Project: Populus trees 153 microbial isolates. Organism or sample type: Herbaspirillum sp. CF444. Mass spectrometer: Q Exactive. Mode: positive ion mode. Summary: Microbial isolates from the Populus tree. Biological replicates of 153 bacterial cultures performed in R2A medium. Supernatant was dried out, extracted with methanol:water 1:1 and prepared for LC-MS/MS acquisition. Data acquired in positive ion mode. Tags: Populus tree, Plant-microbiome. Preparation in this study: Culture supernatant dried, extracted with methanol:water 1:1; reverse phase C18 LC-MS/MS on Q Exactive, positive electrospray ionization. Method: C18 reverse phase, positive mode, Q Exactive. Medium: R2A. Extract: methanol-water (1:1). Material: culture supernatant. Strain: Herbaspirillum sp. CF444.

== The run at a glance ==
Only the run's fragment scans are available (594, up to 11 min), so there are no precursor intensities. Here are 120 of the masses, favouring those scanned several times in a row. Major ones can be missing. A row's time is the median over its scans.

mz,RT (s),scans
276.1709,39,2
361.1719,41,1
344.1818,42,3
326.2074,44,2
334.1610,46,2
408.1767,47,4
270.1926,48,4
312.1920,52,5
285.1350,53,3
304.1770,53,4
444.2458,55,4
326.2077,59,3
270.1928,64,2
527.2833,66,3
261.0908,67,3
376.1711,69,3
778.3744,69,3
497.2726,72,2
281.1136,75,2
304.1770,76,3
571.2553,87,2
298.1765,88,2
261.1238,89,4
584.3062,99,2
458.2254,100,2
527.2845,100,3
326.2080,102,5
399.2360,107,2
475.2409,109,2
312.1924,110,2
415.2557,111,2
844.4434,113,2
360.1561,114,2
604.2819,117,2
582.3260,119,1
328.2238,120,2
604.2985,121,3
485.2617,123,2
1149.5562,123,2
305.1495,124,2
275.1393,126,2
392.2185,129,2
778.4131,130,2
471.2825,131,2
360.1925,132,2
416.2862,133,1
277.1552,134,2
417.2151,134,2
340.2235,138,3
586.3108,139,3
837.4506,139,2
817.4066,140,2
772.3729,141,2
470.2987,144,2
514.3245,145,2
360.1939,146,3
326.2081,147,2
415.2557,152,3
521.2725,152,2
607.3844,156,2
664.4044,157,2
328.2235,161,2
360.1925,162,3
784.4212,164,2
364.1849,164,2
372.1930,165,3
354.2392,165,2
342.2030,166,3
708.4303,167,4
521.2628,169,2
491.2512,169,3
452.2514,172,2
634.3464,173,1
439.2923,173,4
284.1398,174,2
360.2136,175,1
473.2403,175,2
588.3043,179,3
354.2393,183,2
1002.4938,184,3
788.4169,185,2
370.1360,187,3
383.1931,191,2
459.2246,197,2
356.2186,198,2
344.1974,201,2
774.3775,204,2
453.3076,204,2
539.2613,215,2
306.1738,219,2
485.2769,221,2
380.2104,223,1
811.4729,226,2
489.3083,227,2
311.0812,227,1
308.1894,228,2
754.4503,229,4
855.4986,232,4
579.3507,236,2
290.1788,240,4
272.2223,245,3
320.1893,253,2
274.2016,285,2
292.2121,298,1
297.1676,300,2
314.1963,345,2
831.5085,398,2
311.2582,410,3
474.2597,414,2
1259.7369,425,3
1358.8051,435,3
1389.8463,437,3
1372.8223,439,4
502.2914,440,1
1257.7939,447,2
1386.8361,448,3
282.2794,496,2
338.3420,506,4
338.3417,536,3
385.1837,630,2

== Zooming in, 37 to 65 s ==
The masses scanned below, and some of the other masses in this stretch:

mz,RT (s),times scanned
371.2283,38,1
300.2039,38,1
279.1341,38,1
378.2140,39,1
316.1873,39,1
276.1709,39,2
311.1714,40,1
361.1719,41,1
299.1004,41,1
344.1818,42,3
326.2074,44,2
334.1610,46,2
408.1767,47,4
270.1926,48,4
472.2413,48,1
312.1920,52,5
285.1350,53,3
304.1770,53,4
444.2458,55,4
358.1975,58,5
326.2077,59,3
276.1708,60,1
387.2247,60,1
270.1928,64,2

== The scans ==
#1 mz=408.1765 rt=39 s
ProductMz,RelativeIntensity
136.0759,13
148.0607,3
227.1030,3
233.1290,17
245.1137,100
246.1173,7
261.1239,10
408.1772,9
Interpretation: Likely Tyr-Pro-Glu, NC(Cc1ccc(O)cc1)C(=O)N1CCCC1C(=O)NC(CCC(=O)O)C(=O)O or a close isomer (C19H25N3O7, [M+H]+). (p = 0.76). Class: Polypeptides.
Assigned peaks: 408.1772 C19H26N3O7+ precursor | 261.1239 C14H17N2O3+ (loss of C5H9NO4) | 245.1137 C10H17N2O5+ (loss of C9H9NO2) | 233.1290 C13H17N2O2+ (loss of C6H9NO5) | 136.0759 C8H10NO+

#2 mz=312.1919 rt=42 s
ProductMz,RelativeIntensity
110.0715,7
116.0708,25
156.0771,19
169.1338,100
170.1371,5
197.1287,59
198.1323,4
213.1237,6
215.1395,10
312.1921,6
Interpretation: [M+H]+ of C15H25N3O4; a weak lead is Pro-Val-Pro, CC(C)C(NC(=O)C1CCCN1)C(=O)N1CCCC1C(=O)O or something close to it. (p = 0.52). Class: Carboxylic acids and derivatives.
Assigned peaks: 312.1921 C15H26N3O4+ precursor | 215.1395 C10H19N2O3+ (loss of C5H7NO) | 213.1237 C10H17N2O3+ (loss of C5H9NO) | 197.1287 C10H17N2O2+ (loss of C5H9NO2) | 169.1338 C9H17N2O+ (loss of C6H9NO3) | 156.0771 C6H10N3O2+ (loss of C9H16O2) | 116.0708 C5H10NO2+ (loss of C10H16N2O2) | 110.0715 C5H8N3+
Structure candidates for C15H25N3O4 [M+H]+, most likely first: Pro-Val-Pro, CC(C)C(NC(=O)C1CCCN1)C(=O)N1CCCC1C(=O)O (42%) | Val-pro-pro, CC(C)C(N)C(=O)N1CCCC1C(=O)N1CCCC1C(=O)O (11%) | none of these (47%)

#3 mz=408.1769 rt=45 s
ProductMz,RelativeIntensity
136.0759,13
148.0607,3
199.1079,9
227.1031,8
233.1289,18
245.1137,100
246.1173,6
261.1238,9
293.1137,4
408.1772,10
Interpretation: [M+H]+ of C19H25N3O7; a weak lead is Tyr-Pro-Glu, NC(Cc1ccc(O)cc1)C(=O)N1CCCC1C(=O)NC(CCC(=O)O)C(=O)O or something close to it. (p = 0.52).
Assigned peaks: 408.1772 C19H26N3O7+ precursor | 293.1137 C14H17N2O5+ (loss of C5H9NO2) | 261.1238 C14H17N2O3+ (loss of C5H9NO4) | 245.1137 C10H17N2O5+ (loss of C9H9NO2) | 233.1289 C13H17N2O2+ (loss of C6H9NO5) | 227.1031 C10H15N2O4+ (loss of C9H11NO3) | 199.1079 C9H15N2O3+ | 136.0759 C8H10NO+
Structure candidates for C19H25N3O7 [M+H]+, most likely first: Tyr-Pro-Glu, NC(Cc1ccc(O)cc1)C(=O)N1CCCC1C(=O)NC(CCC(=O)O)C(=O)O (34%) | none of these (66%)

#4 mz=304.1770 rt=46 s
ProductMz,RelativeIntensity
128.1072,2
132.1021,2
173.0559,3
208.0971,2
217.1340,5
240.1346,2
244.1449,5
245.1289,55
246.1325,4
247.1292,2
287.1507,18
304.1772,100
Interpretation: [M+H]+ of C15H21N5O2; a weak lead is N=C(N)NCCCC1NC(=O)C(Cc2ccccc2)NC1=O or something close to it. (p = 0.64). Class: Carboxylic acids and derivatives.
Assigned peaks: 304.1772 C15H22N5O2+ precursor | 287.1507 C15H19N4O2+ (loss of NH3) | 245.1289 C14H17N2O2+ (loss of CH5N3) | 244.1449 C14H18N3O+ (loss of CH4N2O) | 217.1340 C13H17N2O+ (loss of C2H5N3O) | 132.1021 C6H14NO2+ (loss of C9H8N4)

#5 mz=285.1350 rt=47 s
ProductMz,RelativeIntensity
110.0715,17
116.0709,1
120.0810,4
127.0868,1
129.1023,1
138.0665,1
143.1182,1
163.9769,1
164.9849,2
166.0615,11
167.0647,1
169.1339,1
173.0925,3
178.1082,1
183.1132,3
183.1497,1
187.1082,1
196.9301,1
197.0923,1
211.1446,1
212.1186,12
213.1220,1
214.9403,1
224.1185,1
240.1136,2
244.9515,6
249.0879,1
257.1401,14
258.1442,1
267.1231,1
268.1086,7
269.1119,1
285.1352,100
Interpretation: [M+H]+ of C15H16N4O2; a weak lead is CYCLO(-HIS-PHE), O=C1NC(Cc2cnc[nH]2)C(=O)NC1Cc1ccccc1 or something close to it. (p = 0.65). Class: Carboxylic acids and derivatives.
Assigned peaks: 285.1352 C15H17N4O2+ precursor | 268.1086 C15H14N3O2+ (loss of NH3) | 257.1401 C14H17N4O+ (loss of CO) | 240.1136 C14H14N3O+ (loss of CH3NO) | 212.1186 C13H14N3+ (loss of C2H3NO2) | 166.0615 C7H8N3O2+ (loss of C8H9N) | 138.0665 C6H8N3O+ (loss of C9H9NO) | 120.0810 C8H10N+ (loss of C7H7N3O2) | 116.0709 C5H10NO2+ (loss of C10H7N3) | 110.0715 C5H8N3+ (loss of C10H9NO2)

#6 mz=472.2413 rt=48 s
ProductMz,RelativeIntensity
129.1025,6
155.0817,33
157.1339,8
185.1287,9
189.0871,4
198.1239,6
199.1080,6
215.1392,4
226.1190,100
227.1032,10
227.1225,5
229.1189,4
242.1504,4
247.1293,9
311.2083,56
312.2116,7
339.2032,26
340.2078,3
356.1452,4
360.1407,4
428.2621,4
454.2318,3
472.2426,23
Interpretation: C20H34N5O8+; most likely C20H33N5O8 as [M+H]+. No structure assigned. (p = 0.98).
Assigned peaks: 472.2426 C20H34N5O8+ precursor | 360.1407 C14H22N3O8+ (loss of C6H12N2) | 339.2032 C16H27N4O4+ (loss of C4H7NO4) | 311.2083 C15H27N4O3+ (loss of C5H7NO5) | 247.1293 C10H19N2O5+ | 242.1504 C11H20N3O3+ | 227.1032 C10H15N2O4+ | 226.1190 C10H16N3O3+ | 215.1392 C10H19N2O3+ | 199.1080 C9H15N2O3+ | 198.1239 C9H16N3O2+ | 185.1287 C9H17N2O2+ | 157.1339 C8H17N2O+ | 155.0817 C7H11N2O2+ | 129.1025 C6H13N2O+

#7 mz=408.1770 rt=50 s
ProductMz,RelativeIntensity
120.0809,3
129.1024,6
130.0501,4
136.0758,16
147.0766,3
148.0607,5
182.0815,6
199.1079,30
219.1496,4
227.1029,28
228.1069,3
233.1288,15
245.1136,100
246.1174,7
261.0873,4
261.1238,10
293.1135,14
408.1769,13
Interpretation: [M+H]+ of C19H25N3O7; a weak lead is Pro-Glu-Tyr, O=C(O)CCC(NC(=O)C1CCCN1)C(=O)NC(Cc1ccc(O)cc1)C(=O)O or something close to it. (p = 0.52).
Assigned peaks: 408.1769 C19H26N3O7+ precursor | 293.1135 C14H17N2O5+ (loss of C5H9NO2) | 261.1238 C14H17N2O3+ (loss of C5H9NO4) | 245.1136 C10H17N2O5+ (loss of C9H9NO2) | 233.1288 C13H17N2O2+ (loss of C6H9NO5) | 227.1029 C10H15N2O4+ (loss of C9H11NO3) | 219.1496 C13H19N2O+ (loss of C6H7NO6) | 199.1079 C9H15N2O3+ | 182.0815 C9H12NO3+ | 148.0607 C5H10NO4+ | 136.0758 C8H10NO+ | 129.1024 C6H13N2O+
Structure candidates for C19H25N3O7 [M+H]+, most likely first: Pro-Glu-Tyr, O=C(O)CCC(NC(=O)C1CCCN1)C(=O)NC(Cc1ccc(O)cc1)C(=O)O (30%) | none of these (70%)

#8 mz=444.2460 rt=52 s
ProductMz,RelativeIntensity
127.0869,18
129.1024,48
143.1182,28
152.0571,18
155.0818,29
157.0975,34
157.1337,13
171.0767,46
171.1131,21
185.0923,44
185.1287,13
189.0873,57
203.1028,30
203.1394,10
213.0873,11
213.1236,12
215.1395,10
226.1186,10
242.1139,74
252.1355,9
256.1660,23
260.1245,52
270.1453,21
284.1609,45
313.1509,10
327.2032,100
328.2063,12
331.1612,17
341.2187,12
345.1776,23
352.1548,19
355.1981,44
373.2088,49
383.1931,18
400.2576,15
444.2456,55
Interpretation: C19H34N5O7+; most likely C19H33N5O7 as [M+H]+. No structure assigned. (p = 0.74).
Assigned peaks: 444.2456 C19H34N5O7+ precursor | 383.1931 C17H27N4O6+ (loss of C2H7NO) | 373.2088 C16H29N4O6+ (loss of C3H5NO) | 355.1981 C16H27N4O5+ (loss of C3H7NO2) | 345.1776 C14H25N4O6+ (loss of C5H9NO) | 341.2187 C16H29N4O4+ (loss of C3H5NO3) | 331.1612 C13H23N4O6+ (loss of C6H11NO) | 327.2032 C15H27N4O4+ (loss of C4H7NO3) | 313.1509 C13H21N4O5+ (loss of C6H13NO2) | 284.1609 C13H22N3O4+ (loss of C6H12N2O3) | 270.1453 C12H20N3O4+ (loss of C7H14N2O3) | 260.1245 C10H18N3O5+ (loss of C9H16N2O2) | 256.1660 C12H22N3O3+ (loss of C7H12N2O4) | 242.1139 C10H16N3O4+ | 226.1186 C10H16N3O3+ | 215.1395 C10H19N2O3+ | 213.1236 C10H17N2O3+ | 213.0873 C9H13N2O4+ | 203.1394 C9H19N2O3+ | 203.1028 C8H15N2O4+ | 189.0873 C7H13N2O4+ | 185.1287 C9H17N2O2+ | 185.0923 C8H13N2O3+ | 171.1131 C8H15N2O2+ | 171.0767 C7H11N2O3+ | 157.1337 C8H17N2O+ | 157.0975 C7H13N2O2+ | 155.0818 C7H11N2O2+ | 152.0571 C5H6N5O+ | 143.1182 C7H15N2O+ | 129.1024 C6H13N2O+ | 127.0869 C6H11N2O+

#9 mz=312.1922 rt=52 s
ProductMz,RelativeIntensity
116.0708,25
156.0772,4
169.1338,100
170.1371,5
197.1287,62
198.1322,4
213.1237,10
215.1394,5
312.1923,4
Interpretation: [M+H]+ of C15H25N3O4; a weak lead is Pro-Val-Pro, CC(C)C(NC(=O)C1CCCN1)C(=O)N1CCCC1C(=O)O or something close to it. (p = 0.52). Class: Carboxylic acids and derivatives.
Assigned peaks: 312.1923 C15H26N3O4+ precursor | 215.1394 C10H19N2O3+ (loss of C5H7NO) | 213.1237 C10H17N2O3+ (loss of C5H9NO) | 197.1287 C10H17N2O2+ (loss of C5H9NO2) | 169.1338 C9H17N2O+ (loss of C6H9NO3) | 116.0708 C5H10NO2+ (loss of C10H16N2O2)
Structure candidates for C15H25N3O4 [M+H]+, most likely first: Pro-Val-Pro, CC(C)C(NC(=O)C1CCCN1)C(=O)N1CCCC1C(=O)O (42%) | Val-pro-pro, CC(C)C(N)C(=O)N1CCCC1C(=O)N1CCCC1C(=O)O (11%) | none of these (47%)

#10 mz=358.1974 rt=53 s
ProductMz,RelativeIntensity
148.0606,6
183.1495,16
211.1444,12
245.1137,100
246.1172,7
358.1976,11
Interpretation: [M+H]+ of C16H27N3O6; a weak lead is Ile-Pro-Glu, CCC(C)C(N)C(=O)N1CCCC1C(=O)NC(CCC(=O)O)C(=O)O or something close to it. (p = 0.52).
Assigned peaks: 358.1976 C16H28N3O6+ precursor | 245.1137 C10H17N2O5+ (loss of C6H11NO) | 211.1444 C11H19N2O2+ (loss of C5H9NO4) | 183.1495 C10H19N2O+ (loss of C6H9NO5) | 148.0606 C5H10NO4+
Structure candidates for C16H27N3O6 [M+H]+, most likely first: Ile-Pro-Glu, CCC(C)C(N)C(=O)N1CCCC1C(=O)NC(CCC(=O)O)C(=O)O (16%) | Leu-Pro-Glu, CC(C)CC(N)C(=O)N1CCCC1C(=O)NC(CCC(=O)O)C(=O)O (10%) | none of these (74%)

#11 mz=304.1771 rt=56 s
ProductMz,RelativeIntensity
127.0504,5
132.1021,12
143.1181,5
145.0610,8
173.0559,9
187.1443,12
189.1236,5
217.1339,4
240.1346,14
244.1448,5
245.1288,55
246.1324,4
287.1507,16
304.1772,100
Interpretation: [M+H]+ of C15H21N5O2; a weak lead is N=C(N)NCCCC1NC(=O)C(Cc2ccccc2)NC1=O or something close to it. (p = 0.63). Class: Carboxylic acids and derivatives.
Assigned peaks: 304.1772 C15H22N5O2+ precursor | 287.1507 C15H19N4O2+ (loss of NH3) | 245.1288 C14H17N2O2+ (loss of CH5N3) | 244.1448 C14H18N3O+ (loss of CH4N2O) | 217.1339 C13H17N2O+ (loss of C2H5N3O) | 187.1443 C9H19N2O2+ (loss of C6H3N3) | 143.1181 C7H15N2O+ (loss of C8H7N3O) | 132.1021 C6H14NO2+ (loss of C9H8N4) | 127.0504 C5H7N2O2+ (loss of C10H15N3)

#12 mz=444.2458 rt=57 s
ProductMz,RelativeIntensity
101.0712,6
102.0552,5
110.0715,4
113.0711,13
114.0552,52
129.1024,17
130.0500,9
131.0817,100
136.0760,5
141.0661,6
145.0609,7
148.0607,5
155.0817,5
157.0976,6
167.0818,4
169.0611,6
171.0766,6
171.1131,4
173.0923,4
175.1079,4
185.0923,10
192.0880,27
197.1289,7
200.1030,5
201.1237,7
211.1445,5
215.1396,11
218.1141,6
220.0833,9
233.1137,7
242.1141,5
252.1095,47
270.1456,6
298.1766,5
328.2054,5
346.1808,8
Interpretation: Ion formula probably C19H34N5O7+. (p = 0.66).
Assigned peaks: 298.1766 C14H24N3O4+ (loss of C5H10N2O3) | 270.1456 C12H20N3O4+ (loss of C7H14N2O3) | 252.1095 C10H14N5O3+ (loss of C9H20O4) | 242.1141 C10H16N3O4+ | 233.1137 C9H17N2O5+ | 220.0833 C9H10N5O2+ | 218.1141 C8H16N3O4+ | 215.1396 C10H19N2O3+ | 211.1445 C11H19N2O2+ | 201.1237 C9H17N2O3+ | 200.1030 C8H14N3O3+ | 197.1289 C10H17N2O2+ | 192.0880 C8H10N5O+ | 185.0923 C8H13N2O3+ | 175.1079 C7H15N2O3+ | 173.0923 C7H13N2O3+ | 171.1131 C8H15N2O2+ | 171.0766 C7H11N2O3+ | 169.0611 C7H9N2O3+ | 167.0818 C8H11N2O2+ | 157.0976 C7H13N2O2+ | 155.0817 C7H11N2O2+ | 148.0607 C5H10NO4+ | 145.0609 C5H9N2O3+ | 141.0661 C6H9N2O2+ | 136.0760 C8H10NO+ | 131.0817 C5H11N2O2+ | 130.0500 C5H8NO3+ | 129.1024 C6H13N2O+ | 114.0552 C5H8NO2+ | 113.0711 C5H9N2O+ | 110.0715 C5H8N3+ | 102.0552 C4H8NO2+ | 101.0712 C4H9N2O+
Structure candidates for C19H33N5O7 [M+H]+, most likely first: CCC(C)C(N)C(=O)NC(CCC(=O)O)C(=O)NC(C)C(=O)NC(C=O)CCC(N)=O (15%) | none of these (85%)

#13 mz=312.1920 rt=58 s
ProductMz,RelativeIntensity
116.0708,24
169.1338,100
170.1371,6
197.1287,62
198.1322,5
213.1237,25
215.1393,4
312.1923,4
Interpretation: [M+H]+ of C15H25N3O4; a weak lead is Pro-Val-Pro, CC(C)C(NC(=O)C1CCCN1)C(=O)N1CCCC1C(=O)O or something close to it. (p = 0.52). Class: Carboxylic acids and derivatives.
Assigned peaks: 312.1923 C15H26N3O4+ precursor | 213.1237 C10H17N2O3+ (loss of C5H9NO) | 197.1287 C10H17N2O2+ (loss of C5H9NO2) | 169.1338 C9H17N2O+ (loss of C6H9NO3) | 116.0708 C5H10NO2+ (loss of C10H16N2O2)
Structure candidates for C15H25N3O4 [M+H]+, most likely first: Pro-Val-Pro, CC(C)C(NC(=O)C1CCCN1)C(=O)N1CCCC1C(=O)O (42%) | Val-pro-pro, CC(C)C(N)C(=O)N1CCCC1C(=O)N1CCCC1C(=O)O (11%) | none of these (47%)

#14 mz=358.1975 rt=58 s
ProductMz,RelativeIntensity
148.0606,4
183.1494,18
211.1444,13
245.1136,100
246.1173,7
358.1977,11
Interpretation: [M+H]+ of C16H27N3O6; a weak lead is Ile-Pro-Glu, CCC(C)C(N)C(=O)N1CCCC1C(=O)NC(CCC(=O)O)C(=O)O or something close to it. (p = 0.52).
Assigned peaks: 358.1977 C16H28N3O6+ precursor | 245.1136 C10H17N2O5+ (loss of C6H11NO) | 211.1444 C11H19N2O2+ (loss of C5H9NO4) | 183.1494 C10H19N2O+ (loss of C6H9NO5)
Structure candidates for C16H27N3O6 [M+H]+, most likely first: Ile-Pro-Glu, CCC(C)C(N)C(=O)N1CCCC1C(=O)NC(CCC(=O)O)C(=O)O (16%) | Leu-Pro-Glu, CC(C)CC(N)C(=O)N1CCCC1C(=O)NC(CCC(=O)O)C(=O)O (10%) | none of these (74%)

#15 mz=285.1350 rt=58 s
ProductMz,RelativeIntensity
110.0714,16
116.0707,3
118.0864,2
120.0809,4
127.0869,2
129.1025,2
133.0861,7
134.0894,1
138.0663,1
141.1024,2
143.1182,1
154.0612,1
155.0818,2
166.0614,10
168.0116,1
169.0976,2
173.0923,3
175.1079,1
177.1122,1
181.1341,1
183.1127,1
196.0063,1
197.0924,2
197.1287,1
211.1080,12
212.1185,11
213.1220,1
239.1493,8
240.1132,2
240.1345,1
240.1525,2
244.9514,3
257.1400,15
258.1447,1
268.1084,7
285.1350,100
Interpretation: [M+H]+ of C15H16N4O2; a weak lead is CYCLO(-HIS-PHE), O=C1NC(Cc2cnc[nH]2)C(=O)NC1Cc1ccccc1 or something close to it. (p = 0.60). Class: Carboxylic acids and derivatives.
Assigned peaks: 285.1350 C15H17N4O2+ precursor | 268.1084 C15H14N3O2+ (loss of NH3) | 257.1400 C14H17N4O+ (loss of CO) | 240.1132 C14H14N3O+ (loss of CH3NO) | 212.1185 C13H14N3+ (loss of C2H3NO2) | 169.0976 C8H13N2O2+ (loss of C7H4N2) | 166.0614 C7H8N3O2+ (loss of C8H9N) | 155.0818 C7H11N2O2+ (loss of C8H6N2) | 154.0612 C6H8N3O2+ (loss of C9H9N) | 141.1024 C7H13N2O+ (loss of C8H4N2O) | 138.0663 C6H8N3O+ (loss of C9H9NO) | 127.0869 C6H11N2O+ (loss of C9H6N2O) | 120.0809 C8H10N+ (loss of C7H7N3O2) | 118.0864 C5H12NO2+ (loss of C10H5N3) | 116.0707 C5H10NO2+ (loss of C10H7N3) | 110.0714 C5H8N3+ (loss of C10H9NO2)

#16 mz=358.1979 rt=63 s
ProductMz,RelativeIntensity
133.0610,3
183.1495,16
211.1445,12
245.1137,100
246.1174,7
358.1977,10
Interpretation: [M+H]+ of C16H27N3O6; a weak lead is Ile-Pro-Glu, CCC(C)C(N)C(=O)N1CCCC1C(=O)NC(CCC(=O)O)C(=O)O or something close to it. (p = 0.52).
Assigned peaks: 358.1977 C16H28N3O6+ precursor | 245.1137 C10H17N2O5+ (loss of C6H11NO) | 211.1445 C11H19N2O2+ (loss of C5H9NO4) | 183.1495 C10H19N2O+ (loss of C6H9NO5)
Structure candidates for C16H27N3O6 [M+H]+, most likely first: Ile-Pro-Glu, CCC(C)C(N)C(=O)N1CCCC1C(=O)NC(CCC(=O)O)C(=O)O (16%) | Leu-Pro-Glu, CC(C)CC(N)C(=O)N1CCCC1C(=O)NC(CCC(=O)O)C(=O)O (10%) | none of these (74%)

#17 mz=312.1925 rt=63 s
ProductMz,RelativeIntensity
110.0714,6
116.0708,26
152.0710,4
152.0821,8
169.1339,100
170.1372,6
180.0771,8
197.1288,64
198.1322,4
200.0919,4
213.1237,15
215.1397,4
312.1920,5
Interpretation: [M+H]+ of C15H25N3O4; a weak lead is Pro-Val-Pro, CC(C)C(NC(=O)C1CCCN1)C(=O)N1CCCC1C(=O)O or something close to it. (p = 0.52). Class: Carboxylic acids and derivatives.
Assigned peaks: 312.1920 C15H26N3O4+ precursor | 213.1237 C10H17N2O3+ (loss of C5H9NO) | 197.1288 C10H17N2O2+ (loss of C5H9NO2) | 180.0771 C8H10N3O2+ (loss of C7H16O2) | 169.1339 C9H17N2O+ (loss of C6H9NO3) | 152.0821 C7H10N3O+ (loss of C8H16O3) | 116.0708 C5H10NO2+ (loss of C10H16N2O2) | 110.0714 C5H8N3+
Structure candidates for C15H25N3O4 [M+H]+, most likely first: Pro-Val-Pro, CC(C)C(NC(=O)C1CCCN1)C(=O)N1CCCC1C(=O)O (42%) | Val-pro-pro, CC(C)C(N)C(=O)N1CCCC1C(=O)N1CCCC1C(=O)O (11%) | none of these (47%)

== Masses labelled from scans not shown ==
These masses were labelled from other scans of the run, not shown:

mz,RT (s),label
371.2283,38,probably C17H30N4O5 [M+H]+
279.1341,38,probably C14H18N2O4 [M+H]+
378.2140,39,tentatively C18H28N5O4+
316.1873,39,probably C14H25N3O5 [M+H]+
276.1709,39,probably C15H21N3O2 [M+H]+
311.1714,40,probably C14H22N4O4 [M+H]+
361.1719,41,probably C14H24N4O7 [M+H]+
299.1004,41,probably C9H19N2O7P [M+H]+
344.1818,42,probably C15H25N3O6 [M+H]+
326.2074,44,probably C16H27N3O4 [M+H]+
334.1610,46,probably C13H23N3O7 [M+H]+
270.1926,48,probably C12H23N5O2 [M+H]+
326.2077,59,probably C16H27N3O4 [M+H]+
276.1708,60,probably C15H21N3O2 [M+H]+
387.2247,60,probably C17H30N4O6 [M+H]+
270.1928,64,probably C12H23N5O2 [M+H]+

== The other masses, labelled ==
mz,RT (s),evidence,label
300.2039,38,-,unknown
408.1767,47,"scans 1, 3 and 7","likely Tyr-Pro-Glu or an isomer, C19H25N3O7 [M+H]+"
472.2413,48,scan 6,probably C20H33N5O8 [M+H]+
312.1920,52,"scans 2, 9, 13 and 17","tentatively Pro-Val-Pro or an isomer, C15H25N3O4 [M+H]+"
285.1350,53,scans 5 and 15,"tentatively CYCLO(-HIS-PHE) or an isomer, C15H16N4O2 [M+H]+"
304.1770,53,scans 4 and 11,"tentatively N=C(N)NCCCC1NC(=O)C(Cc2ccccc2)NC1=O or an isomer, C15H21N5O2 [M+H]+"
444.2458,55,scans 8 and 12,probably C19H33N5O7 [M+H]+
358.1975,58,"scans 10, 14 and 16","tentatively Ile-Pro-Glu or an isomer, C16H27N3O6 [M+H]+"